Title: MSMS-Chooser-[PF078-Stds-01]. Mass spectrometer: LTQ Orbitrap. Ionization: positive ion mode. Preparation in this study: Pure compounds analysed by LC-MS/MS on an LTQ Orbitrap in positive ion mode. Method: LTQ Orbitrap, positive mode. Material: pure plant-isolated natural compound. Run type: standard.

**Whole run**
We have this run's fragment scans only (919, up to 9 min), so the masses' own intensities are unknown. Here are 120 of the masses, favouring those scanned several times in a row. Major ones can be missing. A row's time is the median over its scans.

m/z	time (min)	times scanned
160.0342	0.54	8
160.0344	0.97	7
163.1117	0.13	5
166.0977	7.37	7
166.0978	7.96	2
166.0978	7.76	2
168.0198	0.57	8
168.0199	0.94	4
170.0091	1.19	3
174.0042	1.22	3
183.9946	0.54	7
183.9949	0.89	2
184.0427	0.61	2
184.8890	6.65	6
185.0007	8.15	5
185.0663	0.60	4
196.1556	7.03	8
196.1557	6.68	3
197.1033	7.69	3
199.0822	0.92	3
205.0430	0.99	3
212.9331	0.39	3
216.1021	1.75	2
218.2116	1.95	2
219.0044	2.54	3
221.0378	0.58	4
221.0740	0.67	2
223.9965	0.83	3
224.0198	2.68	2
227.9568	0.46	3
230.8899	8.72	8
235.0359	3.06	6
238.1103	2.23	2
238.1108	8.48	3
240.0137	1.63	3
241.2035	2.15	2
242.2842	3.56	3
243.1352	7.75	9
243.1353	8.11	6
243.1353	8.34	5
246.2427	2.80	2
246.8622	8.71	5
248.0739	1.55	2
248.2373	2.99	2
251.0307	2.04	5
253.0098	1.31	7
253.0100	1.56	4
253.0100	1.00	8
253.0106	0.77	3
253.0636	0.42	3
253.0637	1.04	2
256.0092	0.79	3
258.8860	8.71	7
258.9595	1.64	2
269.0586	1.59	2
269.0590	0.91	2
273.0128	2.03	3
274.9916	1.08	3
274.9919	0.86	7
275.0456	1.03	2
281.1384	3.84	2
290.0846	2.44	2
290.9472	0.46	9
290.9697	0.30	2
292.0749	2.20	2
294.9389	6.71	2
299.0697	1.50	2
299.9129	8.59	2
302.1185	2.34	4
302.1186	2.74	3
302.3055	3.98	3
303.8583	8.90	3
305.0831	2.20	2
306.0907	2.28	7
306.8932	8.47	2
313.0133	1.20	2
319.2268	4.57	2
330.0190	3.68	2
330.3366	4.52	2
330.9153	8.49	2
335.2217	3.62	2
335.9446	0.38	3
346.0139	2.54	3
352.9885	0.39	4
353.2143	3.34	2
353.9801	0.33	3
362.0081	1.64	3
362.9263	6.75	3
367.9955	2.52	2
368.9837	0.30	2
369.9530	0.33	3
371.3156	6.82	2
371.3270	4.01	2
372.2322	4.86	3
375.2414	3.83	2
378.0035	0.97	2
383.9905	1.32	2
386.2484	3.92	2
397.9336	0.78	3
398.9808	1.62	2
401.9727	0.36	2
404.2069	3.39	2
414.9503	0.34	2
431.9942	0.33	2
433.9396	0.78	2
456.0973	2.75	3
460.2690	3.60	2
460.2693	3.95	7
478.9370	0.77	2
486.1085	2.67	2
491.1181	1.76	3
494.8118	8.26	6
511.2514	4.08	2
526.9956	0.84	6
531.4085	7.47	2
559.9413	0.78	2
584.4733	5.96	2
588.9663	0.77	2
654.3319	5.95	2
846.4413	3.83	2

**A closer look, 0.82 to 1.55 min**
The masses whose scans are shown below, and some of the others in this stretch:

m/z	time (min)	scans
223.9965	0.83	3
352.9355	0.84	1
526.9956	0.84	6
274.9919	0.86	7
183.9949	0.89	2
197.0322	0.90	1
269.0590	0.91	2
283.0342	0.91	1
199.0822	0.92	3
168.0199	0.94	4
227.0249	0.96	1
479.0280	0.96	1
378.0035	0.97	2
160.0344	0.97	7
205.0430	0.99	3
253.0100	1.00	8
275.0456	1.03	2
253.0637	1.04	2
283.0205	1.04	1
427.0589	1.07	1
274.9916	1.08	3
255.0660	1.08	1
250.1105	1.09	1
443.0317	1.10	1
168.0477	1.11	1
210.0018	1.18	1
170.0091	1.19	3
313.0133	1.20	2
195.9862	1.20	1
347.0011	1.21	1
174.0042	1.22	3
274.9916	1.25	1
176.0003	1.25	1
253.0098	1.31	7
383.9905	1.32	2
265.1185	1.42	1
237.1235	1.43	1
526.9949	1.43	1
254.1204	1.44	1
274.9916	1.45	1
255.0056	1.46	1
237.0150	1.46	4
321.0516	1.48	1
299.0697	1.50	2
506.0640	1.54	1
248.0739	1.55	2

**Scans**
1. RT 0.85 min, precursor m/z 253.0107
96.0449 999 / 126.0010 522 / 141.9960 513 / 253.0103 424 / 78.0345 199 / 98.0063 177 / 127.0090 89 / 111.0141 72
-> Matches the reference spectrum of Dipyrithione. Formula C10H8N2O2S2, ion [M+H]+, structure [O-][n+]1ccccc1SSc1cccc[n+]1[O-].
Peak formulas, by exact mass:
- 253.0103: precursor
- 141.9960: C5H4NO2S+
- 126.0010: C5H4NOS+ (*Sc1cccc[n+]1[O-])
- 96.0449: C5H6NO+ (*c1cccc[n+]1[O-])
- 78.0345: C5H4N+

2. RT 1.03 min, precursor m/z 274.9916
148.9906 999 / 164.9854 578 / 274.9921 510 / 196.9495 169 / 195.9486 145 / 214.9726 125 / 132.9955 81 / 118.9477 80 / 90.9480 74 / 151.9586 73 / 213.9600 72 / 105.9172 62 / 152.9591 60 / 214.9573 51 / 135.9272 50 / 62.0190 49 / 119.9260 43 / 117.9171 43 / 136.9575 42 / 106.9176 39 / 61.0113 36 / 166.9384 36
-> Appears at about the same time as scan 1, and the two masses fit one molecule, C10H8N2O2S2, as [M+H]+ there and [M+Na]+ here. The ion is then C10H8N2NaO2S2+.
Peak formulas, by exact mass:
- 274.9921: precursor
- 195.9486: C5H3NNaO2S2+
- 164.9854: C5H4NNaO2S+•
- 148.9906: C5H4NNaOS+•

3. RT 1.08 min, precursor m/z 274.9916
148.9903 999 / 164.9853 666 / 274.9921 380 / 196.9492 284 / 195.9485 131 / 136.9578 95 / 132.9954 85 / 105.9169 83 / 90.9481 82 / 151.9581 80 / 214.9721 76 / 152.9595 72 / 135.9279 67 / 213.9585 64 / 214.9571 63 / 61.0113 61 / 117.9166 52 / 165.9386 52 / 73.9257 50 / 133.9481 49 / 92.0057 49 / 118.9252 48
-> This mass peaks at the same time as that of scan 1, and the two masses fit one molecule, C10H8N2O2S2, as [M+H]+ there and [M+Na]+ here. The ion is then C10H8N2NaO2S2+.
Peak formulas, by exact mass:
- 274.9921: precursor
- 195.9485: C5H3NNaO2S2+
- 165.9386: C4HNNaOS2+
- 164.9853: C5H4NNaO2S+•
- 148.9903: C5H4NNaOS+•
- 61.0113: C2H5S+

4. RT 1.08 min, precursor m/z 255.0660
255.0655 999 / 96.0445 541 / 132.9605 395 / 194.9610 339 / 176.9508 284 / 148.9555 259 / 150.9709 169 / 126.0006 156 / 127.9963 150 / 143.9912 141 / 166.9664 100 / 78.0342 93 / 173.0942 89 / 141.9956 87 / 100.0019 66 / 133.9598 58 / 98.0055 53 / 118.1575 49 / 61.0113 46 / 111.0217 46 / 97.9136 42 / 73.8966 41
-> Ion formula C10H16NaO4S+; adduct and structure open. This ion alone may not settle the call. Much of the strong signal is not assigned to this ion.

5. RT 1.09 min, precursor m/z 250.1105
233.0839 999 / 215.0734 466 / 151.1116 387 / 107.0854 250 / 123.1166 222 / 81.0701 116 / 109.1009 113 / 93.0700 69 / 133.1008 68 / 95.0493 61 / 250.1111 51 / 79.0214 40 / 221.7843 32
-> Tentatively Camphorsulfonic acid, CC1(C)C2CCC1(CS(=O)(=O)O)C(=O)C2 (C10H16O4S, [M+NH4]+). (p = 0.56).
Possible structures for C10H16O4S [M+NH4]+ (probability):
- Camphorsulfonic acid, CC1(C)C2CCC1(CS(=O)(=O)O)C(=O)C2 56%
- 4,7,7-trimethyl-3-oxobicyclo[2.2.1]heptane-2-sulfonic acid, CC12CCC(C(S(=O)(=O)O)C1=O)C2(C)C 18%
- 5,6,6-trimethyl-3-oxobicyclo[2.2.1]heptane-2-sulfonic acid, CC1C2CC(C(S(=O)(=O)O)C2=O)C1(C)C 4%
- something else 22%
Peak formulas, by exact mass:
- 250.1111: precursor
- 233.0839: C10H17O4S+
- 215.0734: C10H15O3S+
- 151.1116: C10H15O+
- 133.1008: C10H13+
- 123.1166: C9H15+
- 109.1009: C8H13+
- 107.0854: C8H11+
- 95.0493: C6H7O+
- 93.0700: C7H9+
- 81.0701: C6H9+

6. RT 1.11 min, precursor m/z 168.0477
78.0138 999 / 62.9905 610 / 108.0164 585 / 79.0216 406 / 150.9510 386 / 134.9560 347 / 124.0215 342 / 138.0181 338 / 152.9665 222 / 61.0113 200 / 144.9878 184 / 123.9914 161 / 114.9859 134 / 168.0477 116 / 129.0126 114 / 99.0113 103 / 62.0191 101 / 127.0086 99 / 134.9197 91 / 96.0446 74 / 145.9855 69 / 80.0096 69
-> Best ion formula, uncertain: C8H10NOS+. (p = 0.64).
Peak formulas, by exact mass:
- 168.0477: precursor
- 124.0215: C6H6NS+
- 96.0446: C5H6NO+
- 79.0216: C2H7OS+
- 62.9905: CH3OS+
- 61.0113: C2H5S+

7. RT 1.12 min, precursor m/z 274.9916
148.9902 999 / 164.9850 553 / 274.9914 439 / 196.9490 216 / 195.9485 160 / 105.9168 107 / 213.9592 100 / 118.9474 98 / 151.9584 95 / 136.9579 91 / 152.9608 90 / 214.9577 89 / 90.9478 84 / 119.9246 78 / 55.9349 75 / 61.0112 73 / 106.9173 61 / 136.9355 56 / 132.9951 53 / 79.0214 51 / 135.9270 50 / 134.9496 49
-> This mass peaks at the same time as that of scan 1, and the two masses fit one molecule, C10H8N2O2S2, as [M+H]+ there and [M+Na]+ here. The ion is then C10H8N2NaO2S2+.
Peak formulas, by exact mass:
- 274.9914: precursor
- 195.9485: C5H3NNaO2S2+
- 164.9850: C5H4NNaO2S+•
- 148.9902: C5H4NNaOS+•
- 61.0112: C2H5S+

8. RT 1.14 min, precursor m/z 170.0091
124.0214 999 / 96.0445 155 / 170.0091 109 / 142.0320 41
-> Best ion formula, uncertain: C7H8NS2+. (p = 0.72).
Possible structures for C7H7NS2 [M+H]+ (probability):
- methyl pyridine-2-carbodithioate, CSC(=S)c1ccccn1 8%
- c1ccc(C2SCS2)nc1 (in silico) 4%
- something else 88%
Peak formulas, by exact mass:
- 170.0091: precursor
- 124.0214: C6H6NS+

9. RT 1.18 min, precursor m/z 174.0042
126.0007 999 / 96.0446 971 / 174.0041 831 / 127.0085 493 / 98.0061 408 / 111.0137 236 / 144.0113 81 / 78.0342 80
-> Likely formula C6H7NOS2 ([M+H]+, ion C6H8NOS2+). (p = 0.85). Likely class: Pyridines and derivatives.
Possible structures for C6H7NOS2 [M+H]+ (probability):
- 2-(Methyldithio)pyridine-N-oxide, CSSc1cccc[n+]1[O-] 24%
- 2-methylsulfanylsulfinylpyridine, CS[S+]([O-])c1ccccn1 22%
- something else 54%
Peak formulas, by exact mass:
- 174.0041: precursor
- 127.0085: C5H5NOS+•
- 126.0007: C5H4NOS+
- 111.0137: C5H5NS+•
- 98.0061: C4H4NS+
- 96.0446: C5H6NO+
- 78.0342: C5H4N+

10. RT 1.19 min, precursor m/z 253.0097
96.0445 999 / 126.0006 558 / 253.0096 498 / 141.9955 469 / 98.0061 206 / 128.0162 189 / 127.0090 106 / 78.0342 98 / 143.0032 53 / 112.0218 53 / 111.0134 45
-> C10H8N2O2S2, seen as [M+H]+; assigned to Dipyrithione, [O-][n+]1ccccc1SSc1cccc[n+]1[O-]. (p = 0.90). Likely class: Pyridines and derivatives.
Possible structures for C10H8N2O2S2 [M+H]+ (probability):
- Dipyrithione, [O-][n+]1ccccc1SSc1cccc[n+]1[O-] 90%
- something else 10%
Peak formulas, by exact mass:
- 253.0096: precursor
- 141.9955: C5H4NO2S+
- 128.0162: C5H6NOS+ (*Sc1cccc[n+]1[O-])
- 127.0090: C5H5NOS+•
- 126.0006: C5H4NOS+ (*Sc1cccc[n+]1[O-])
- 112.0218: C5H6NS+
- 98.0061: C4H4NS+
- 96.0445: C5H6NO+ (*c1cccc[n+]1[O-])
- 78.0342: C5H4N+

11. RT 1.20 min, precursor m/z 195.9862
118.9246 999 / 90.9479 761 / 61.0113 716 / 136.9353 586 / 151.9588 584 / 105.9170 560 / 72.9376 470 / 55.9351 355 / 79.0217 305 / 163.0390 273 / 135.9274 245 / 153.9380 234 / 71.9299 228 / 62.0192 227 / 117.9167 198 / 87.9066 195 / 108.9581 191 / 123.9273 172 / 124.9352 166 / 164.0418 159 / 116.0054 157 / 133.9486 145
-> Comes out with scan 9, and together they fit one molecule, C6H7NOS2, as [M+H]+ there and [M+Na]+ here. The ion is then C6H7NNaOS2+.

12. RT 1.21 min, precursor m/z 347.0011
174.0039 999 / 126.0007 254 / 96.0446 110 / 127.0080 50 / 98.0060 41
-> Elutes with scan 9, and the two masses fit one molecule, C6H7NOS2, as [M+H]+ there and [2M+H]+ here. Going by this scan only: Possibly a dimer of the ion at 174.0039. Candidate ion formulas, none certain: C11H11N2O7S2+ 0.19. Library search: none.

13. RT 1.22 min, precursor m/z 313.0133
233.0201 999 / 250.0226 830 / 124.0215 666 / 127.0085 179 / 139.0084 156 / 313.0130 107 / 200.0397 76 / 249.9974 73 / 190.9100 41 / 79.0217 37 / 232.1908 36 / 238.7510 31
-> Candidate ion formulas, none certain: C11H9N2O7S+ 0.29. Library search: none.

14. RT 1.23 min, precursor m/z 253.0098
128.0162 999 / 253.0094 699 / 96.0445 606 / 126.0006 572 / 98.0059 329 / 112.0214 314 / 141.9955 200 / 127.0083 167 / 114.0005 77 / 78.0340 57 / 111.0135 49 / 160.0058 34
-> Likely formula C10H8N2O2S2 ([M+H]+, ion C10H9N2O2S2+). (p = 0.95). Likely class: Pyridines and derivatives.
Peak formulas, by exact mass:
- 253.0094: precursor
- 141.9955: C5H4NO2S+
- 128.0162: C5H6NOS+
- 127.0083: C5H5NOS+•
- 126.0006: C5H4NOS+
- 114.0005: C4H4NOS+
- 112.0214: C5H6NS+
- 98.0059: C4H4NS+
- 96.0445: C5H6NO+
- 78.0340: C5H4N+

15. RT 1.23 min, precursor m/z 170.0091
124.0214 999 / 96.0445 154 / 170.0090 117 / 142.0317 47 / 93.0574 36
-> Best ion formula, uncertain: C7H8NS2+. (p = 0.72).
Possible structures for C7H7NS2 [M+H]+ (probability):
- methyl pyridine-2-carbodithioate, CSC(=S)c1ccccn1 8%
- c1ccc(C2SCS2)nc1 (in silico) 4%
- something else 88%
Peak formulas, by exact mass:
- 170.0090: precursor
- 124.0214: C6H6NS+

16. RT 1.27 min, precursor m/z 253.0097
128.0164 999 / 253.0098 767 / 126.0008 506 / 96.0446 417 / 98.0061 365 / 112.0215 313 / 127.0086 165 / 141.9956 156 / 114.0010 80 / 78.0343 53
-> Likely formula C10H8N2O2S2 ([M+H]+, ion C10H9N2O2S2+). (p = 0.95). Likely class: Pyridines and derivatives.
Peak formulas, by exact mass:
- 253.0098: precursor
- 141.9956: C5H4NO2S+
- 128.0164: C5H6NOS+
- 127.0086: C5H5NOS+•
- 126.0008: C5H4NOS+
- 114.0010: C4H4NOS+
- 112.0215: C5H6NS+
- 98.0061: C4H4NS+
- 96.0446: C5H6NO+
- 78.0343: C5H4N+

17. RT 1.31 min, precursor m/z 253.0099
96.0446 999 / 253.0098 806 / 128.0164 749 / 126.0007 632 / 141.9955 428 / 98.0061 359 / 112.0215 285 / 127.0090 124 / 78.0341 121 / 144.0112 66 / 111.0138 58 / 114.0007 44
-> Likely formula C10H8N2O2S2 ([M+H]+, ion C10H9N2O2S2+). (p = 0.95). Likely class: Pyridines and derivatives.
Peak formulas, by exact mass:
- 253.0098: precursor
- 144.0112: C5H6NO2S+
- 141.9955: C5H4NO2S+
- 128.0164: C5H6NOS+
- 127.0090: C5H5NOS+•
- 126.0007: C5H4NOS+
- 114.0007: C4H4NOS+
- 112.0215: C5H6NS+
- 98.0061: C4H4NS+
- 96.0446: C5H6NO+
- 78.0341: C5H4N+

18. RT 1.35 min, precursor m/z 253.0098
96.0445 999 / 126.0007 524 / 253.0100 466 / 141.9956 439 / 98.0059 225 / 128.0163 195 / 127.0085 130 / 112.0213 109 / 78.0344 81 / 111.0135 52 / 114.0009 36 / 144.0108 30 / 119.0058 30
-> Likely formula C10H8N2O2S2 ([M+H]+, ion C10H9N2O2S2+). (p = 0.95).
Peak formulas, by exact mass:
- 253.0100: precursor
- 141.9956: C5H4NO2S+
- 128.0163: C5H6NOS+
- 127.0085: C5H5NOS+•
- 126.0007: C5H4NOS+
- 112.0213: C5H6NS+
- 98.0059: C4H4NS+
- 96.0445: C5H6NO+
- 78.0344: C5H4N+

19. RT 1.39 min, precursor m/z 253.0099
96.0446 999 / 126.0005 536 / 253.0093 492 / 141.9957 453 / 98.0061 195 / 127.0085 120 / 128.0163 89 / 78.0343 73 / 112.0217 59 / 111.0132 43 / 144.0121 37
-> C10H8N2O2S2, seen as [M+H]+; assigned to Dipyrithione, [O-][n+]1ccccc1SSc1cccc[n+]1[O-]. (p = 0.91).
Possible structures for C10H8N2O2S2 [M+H]+ (probability):
- Dipyrithione, [O-][n+]1ccccc1SSc1cccc[n+]1[O-] 91%
- something else 9%
Peak formulas, by exact mass:
- 253.0093: precursor
- 141.9957: C5H4NO2S+
- 128.0163: C5H6NOS+ (*Sc1cccc[n+]1[O-])
- 127.0085: C5H5NOS+•
- 126.0005: C5H4NOS+ (*Sc1cccc[n+]1[O-])
- 112.0217: C5H6NS+
- 98.0061: C4H4NS+
- 96.0446: C5H6NO+ (*c1cccc[n+]1[O-])
- 78.0343: C5H4N+

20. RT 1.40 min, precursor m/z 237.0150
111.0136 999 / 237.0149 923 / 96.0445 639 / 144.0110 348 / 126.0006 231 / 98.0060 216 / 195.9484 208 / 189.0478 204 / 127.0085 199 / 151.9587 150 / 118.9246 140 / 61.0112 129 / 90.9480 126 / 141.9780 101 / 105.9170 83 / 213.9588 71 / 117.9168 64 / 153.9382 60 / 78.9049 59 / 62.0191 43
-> Likely formula C10H8N2OS2 ([M+H]+, ion C10H9N2OS2+). (p = 0.95).
Peak formulas, by exact mass:
- 237.0149: precursor
- 189.0478: C10H9N2S+
- 141.9780: C5H4NS2+
- 127.0085: C5H5NOS+•
- 126.0006: C5H4NOS+
- 111.0136: C5H5NS+•
- 98.0060: C4H4NS+
- 96.0445: C5H6NO+
- 61.0112: C2H5S+

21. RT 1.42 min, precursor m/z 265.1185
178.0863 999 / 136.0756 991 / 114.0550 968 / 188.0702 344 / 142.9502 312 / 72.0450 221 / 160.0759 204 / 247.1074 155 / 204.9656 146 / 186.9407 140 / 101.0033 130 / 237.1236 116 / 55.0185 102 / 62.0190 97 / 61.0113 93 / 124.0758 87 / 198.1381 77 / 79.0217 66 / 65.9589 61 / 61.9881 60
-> [M+H]+ of C13H16N2O4. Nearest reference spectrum N-gamma-Acetyl-N-2-formyl-5-methoxykynurenamine, COc1ccc(NC=O)c(C(=O)CCNC(C)=O)c1; the fit is partial, so an isomer is as likely. Belongs to Organooxygen compounds.
Peak formulas, by exact mass:
- 247.1074: C13H15N2O3+
- 237.1236: C12H17N2O3+
- 188.0702: C11H10NO2+
- 178.0863: C10H12NO2+
- 160.0759: C10H10NO+
- 136.0756: C8H10NO+
- 124.0758: C7H10NO+
- 114.0550: C5H8NO2+
- 72.0450: C3H6NO+
- 55.0185: C3H3O+

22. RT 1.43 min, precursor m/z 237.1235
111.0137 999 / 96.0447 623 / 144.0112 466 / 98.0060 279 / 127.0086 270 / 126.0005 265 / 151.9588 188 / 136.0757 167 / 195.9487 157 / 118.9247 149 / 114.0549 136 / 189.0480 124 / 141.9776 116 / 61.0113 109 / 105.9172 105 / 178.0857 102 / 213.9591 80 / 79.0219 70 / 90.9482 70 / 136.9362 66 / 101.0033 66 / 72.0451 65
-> Best ion formula, uncertain: C12H17N2O3+. Much of the strong signal is not assigned to this ion.

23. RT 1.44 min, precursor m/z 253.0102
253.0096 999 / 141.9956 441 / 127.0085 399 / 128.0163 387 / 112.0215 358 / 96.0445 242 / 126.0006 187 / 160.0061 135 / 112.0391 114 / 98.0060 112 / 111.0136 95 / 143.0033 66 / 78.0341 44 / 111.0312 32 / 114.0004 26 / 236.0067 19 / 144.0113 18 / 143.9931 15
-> Ion formula C10H9N2O2S2+; adduct and structure open. (p = 1.00). Likely class: Pyridines and derivatives.
Peak formulas, by exact mass:
- 253.0096: precursor
- 144.0113: C5H6NO2S+
- 143.0033: C5H5NO2S+•
- 141.9956: C5H4NO2S+
- 128.0163: C5H6NOS+
- 127.0085: C5H5NOS+•
- 126.0006: C5H4NOS+
- 114.0004: C4H4NOS+
- 112.0391: C5H6NO2+
- 112.0215: C5H6NS+
- 111.0136: C5H5NS+•
- 98.0060: C4H4NS+
- 96.0445: C5H6NO+
- 78.0341: C5H4N+

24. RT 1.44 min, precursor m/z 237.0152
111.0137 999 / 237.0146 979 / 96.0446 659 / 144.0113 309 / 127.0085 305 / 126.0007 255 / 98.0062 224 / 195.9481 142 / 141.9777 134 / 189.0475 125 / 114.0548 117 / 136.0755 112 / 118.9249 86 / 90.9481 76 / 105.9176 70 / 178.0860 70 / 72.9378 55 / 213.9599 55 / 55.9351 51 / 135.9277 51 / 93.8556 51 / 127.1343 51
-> Best ion formula, uncertain: C10H9N2OS2+. (p = 0.64).
Possible structures for C10H8N2OS2 [M+H]+ (probability):
- 1-oxido-2-(pyridin-2-yldisulfanyl)pyridin-1-ium, [O-][n+]1ccccc1SSc1ccccn1 16%
- 2-pyridin-2-ylsulfinylsulfanylpyridine, [O-][S+](Sc1ccccn1)c1ccccn1 7%
- something else 77%
Peak formulas, by exact mass:
- 237.0146: precursor
- 189.0475: C10H9N2S+
- 141.9777: C5H4NS2+
- 127.0085: C5H5NOS+•
- 126.0007: C5H4NOS+
- 111.0137: C5H5NS+•
- 98.0062: C4H4NS+
- 96.0446: C5H6NO+

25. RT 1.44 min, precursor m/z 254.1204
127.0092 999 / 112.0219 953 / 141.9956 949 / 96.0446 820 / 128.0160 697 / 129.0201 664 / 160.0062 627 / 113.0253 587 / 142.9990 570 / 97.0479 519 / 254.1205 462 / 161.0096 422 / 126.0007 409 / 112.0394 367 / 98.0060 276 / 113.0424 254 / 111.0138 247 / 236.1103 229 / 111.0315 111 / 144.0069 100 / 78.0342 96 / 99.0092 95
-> Losses from the precursor: H2O to 236.1103. Candidate ion formulas, none certain: C13H20NO2S+ 0.78. The first would be C13H19NO2S as [M+H]+. If C13H20NO2S+: fragments: 236.1103 C13H18NOS+, 141.9956 C5H4NO2S+, 128.0160 C5H6NOS+, 126.0007 C5H4NOS+, 113.0424 C6H9S+, 112.0394 C5H6NO2+, 112.0219 C5H6NS+, 98.0060 C4H4NS+, 96.0446 C5H6NO+, 78.0342 C5H4N+. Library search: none.

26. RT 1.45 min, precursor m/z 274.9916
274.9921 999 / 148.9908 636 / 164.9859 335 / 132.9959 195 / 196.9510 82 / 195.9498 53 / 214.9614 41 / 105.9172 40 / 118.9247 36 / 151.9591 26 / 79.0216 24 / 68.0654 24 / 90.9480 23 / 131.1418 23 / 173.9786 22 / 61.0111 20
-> Ion formula C10H8N2NaO2S2+; adduct and structure open. (p = 0.90). Likely class: Pyridines and derivatives.
Peak formulas, by exact mass:
- 274.9921: precursor
- 195.9498: C5H3NNaO2S2+
- 164.9859: C5H4NNaO2S+•
- 151.9591: C4H3NNaS2+
- 148.9908: C5H4NNaOS+•
- 132.9959: C5H4NNaS+•

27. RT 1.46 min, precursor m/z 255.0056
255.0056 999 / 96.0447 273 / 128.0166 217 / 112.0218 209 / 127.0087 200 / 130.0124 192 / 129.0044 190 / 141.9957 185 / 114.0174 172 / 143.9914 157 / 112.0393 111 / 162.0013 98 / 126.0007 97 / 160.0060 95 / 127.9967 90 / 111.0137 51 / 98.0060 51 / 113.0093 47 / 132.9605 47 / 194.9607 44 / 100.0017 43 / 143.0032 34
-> Small ions: 112.0393 C5H6NO2+, 96.0447 C5H6NO+. No confident formula. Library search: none.

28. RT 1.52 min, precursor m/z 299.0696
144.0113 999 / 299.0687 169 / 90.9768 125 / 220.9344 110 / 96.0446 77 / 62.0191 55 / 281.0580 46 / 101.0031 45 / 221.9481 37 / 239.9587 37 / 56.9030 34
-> Candidate ion formulas, none certain: C12H15N2O5S+ 0.57. The first would be C12H14N2O5S as [M+H]+. If C12H15N2O5S+: fragment formulas: 281.0580 C12H13N2O4S+, 144.0113 C5H6NO2S+, 96.0446 C5H6NO+. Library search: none.

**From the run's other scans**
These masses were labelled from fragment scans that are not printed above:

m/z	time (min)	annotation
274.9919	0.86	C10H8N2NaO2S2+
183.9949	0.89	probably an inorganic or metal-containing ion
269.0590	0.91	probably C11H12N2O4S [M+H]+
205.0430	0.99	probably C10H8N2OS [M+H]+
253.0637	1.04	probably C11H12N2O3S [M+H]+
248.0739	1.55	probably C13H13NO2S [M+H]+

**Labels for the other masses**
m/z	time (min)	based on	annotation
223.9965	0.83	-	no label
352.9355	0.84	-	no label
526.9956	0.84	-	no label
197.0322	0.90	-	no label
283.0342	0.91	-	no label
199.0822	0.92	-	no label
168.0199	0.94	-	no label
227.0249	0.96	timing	probably [M+Na]+ of the molecule that gives 205.0430 (C10H8N2OS)
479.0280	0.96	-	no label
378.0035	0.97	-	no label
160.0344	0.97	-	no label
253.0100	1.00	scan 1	putatively Dipyrithione, C10H8N2O2S2 [M+H]+, usually a lab contaminant
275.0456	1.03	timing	probably [M+Na]+ of the molecule that gives 253.0637 (C11H12N2O3S)
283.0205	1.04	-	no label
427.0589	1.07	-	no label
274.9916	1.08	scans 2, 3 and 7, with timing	probably [M+Na]+ of the molecule that gives 253.0100 (putatively Dipyrithione), usually a lab contaminant
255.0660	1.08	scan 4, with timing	probably [M+Na]+ of the molecule that gives 250.1105 (tentatively Camphorsulfonic acid)
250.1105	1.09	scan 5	tentatively Camphorsulfonic acid, C10H16O4S [M+NH4]+
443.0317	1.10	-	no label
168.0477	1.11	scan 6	tentatively C8H10NOS+
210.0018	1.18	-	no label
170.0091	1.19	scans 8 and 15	tentatively C7H8NS2+
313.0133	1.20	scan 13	no label
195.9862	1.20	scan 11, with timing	probably [M+Na]+ of the molecule that gives 174.0042 (C6H7NOS2)
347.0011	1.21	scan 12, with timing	probably [2M+H]+ of the molecule that gives 174.0042 (C6H7NOS2)
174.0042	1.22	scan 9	probably C6H7NOS2 [M+H]+
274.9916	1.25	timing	probably [M+Na]+ of the molecule that gives 253.0098 (Dipyrithione), usually a lab contaminant
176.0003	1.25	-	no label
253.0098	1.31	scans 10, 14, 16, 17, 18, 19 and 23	Dipyrithione, C10H8N2O2S2 [M+H]+, usually a lab contaminant
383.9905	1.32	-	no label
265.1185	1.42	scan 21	tentatively N-gamma-Acetyl-N-2-formyl-5-methoxykynurenamine or an isomer, C13H16N2O4 [M+H]+
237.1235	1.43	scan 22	tentatively C12H17N2O3+ (the spectrum may be mixed)
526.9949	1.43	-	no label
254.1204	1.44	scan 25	no label
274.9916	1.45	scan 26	C10H8N2NaO2S2+
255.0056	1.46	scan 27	no label
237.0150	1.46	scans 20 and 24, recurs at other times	probably C10H8N2OS2 [M+H]+ (perhaps background, or a peak's tail)
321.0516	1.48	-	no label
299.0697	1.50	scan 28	no label
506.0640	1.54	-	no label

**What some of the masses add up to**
- At 0.99 min, 2 masses probably come from one molecule, C10H8N2OS: 205.0430 [M+H]+ and 227.0249 [M+Na]+.
- At 1.00 min, 2 masses probably come from one molecule, putatively Dipyrithione (C10H8N2O2S2), usually a lab contaminant: 253.0100 [M+H]+ and 274.9916 [M+Na]+.
- At 1.04 min, 2 masses probably come from one molecule, C11H12N2O3S: 253.0637 [M+H]+ and 275.0456 [M+Na]+.
- At 1.09 min, 2 masses probably come from one molecule, tentatively Camphorsulfonic acid (C10H16O4S): 250.1105 [M+NH4]+ and 255.0660 [M+Na]+.
- At 1.22 min, 3 masses probably come from one molecule, C6H7NOS2: 174.0042 [M+H]+, 195.9862 [M+Na]+ and 347.0011 [2M+H]+.
- At 1.31 min, 2 masses probably come from one molecule, Dipyrithione (C10H8N2O2S2), usually a lab contaminant: 253.0098 [M+H]+ and 274.9916 [M+Na]+.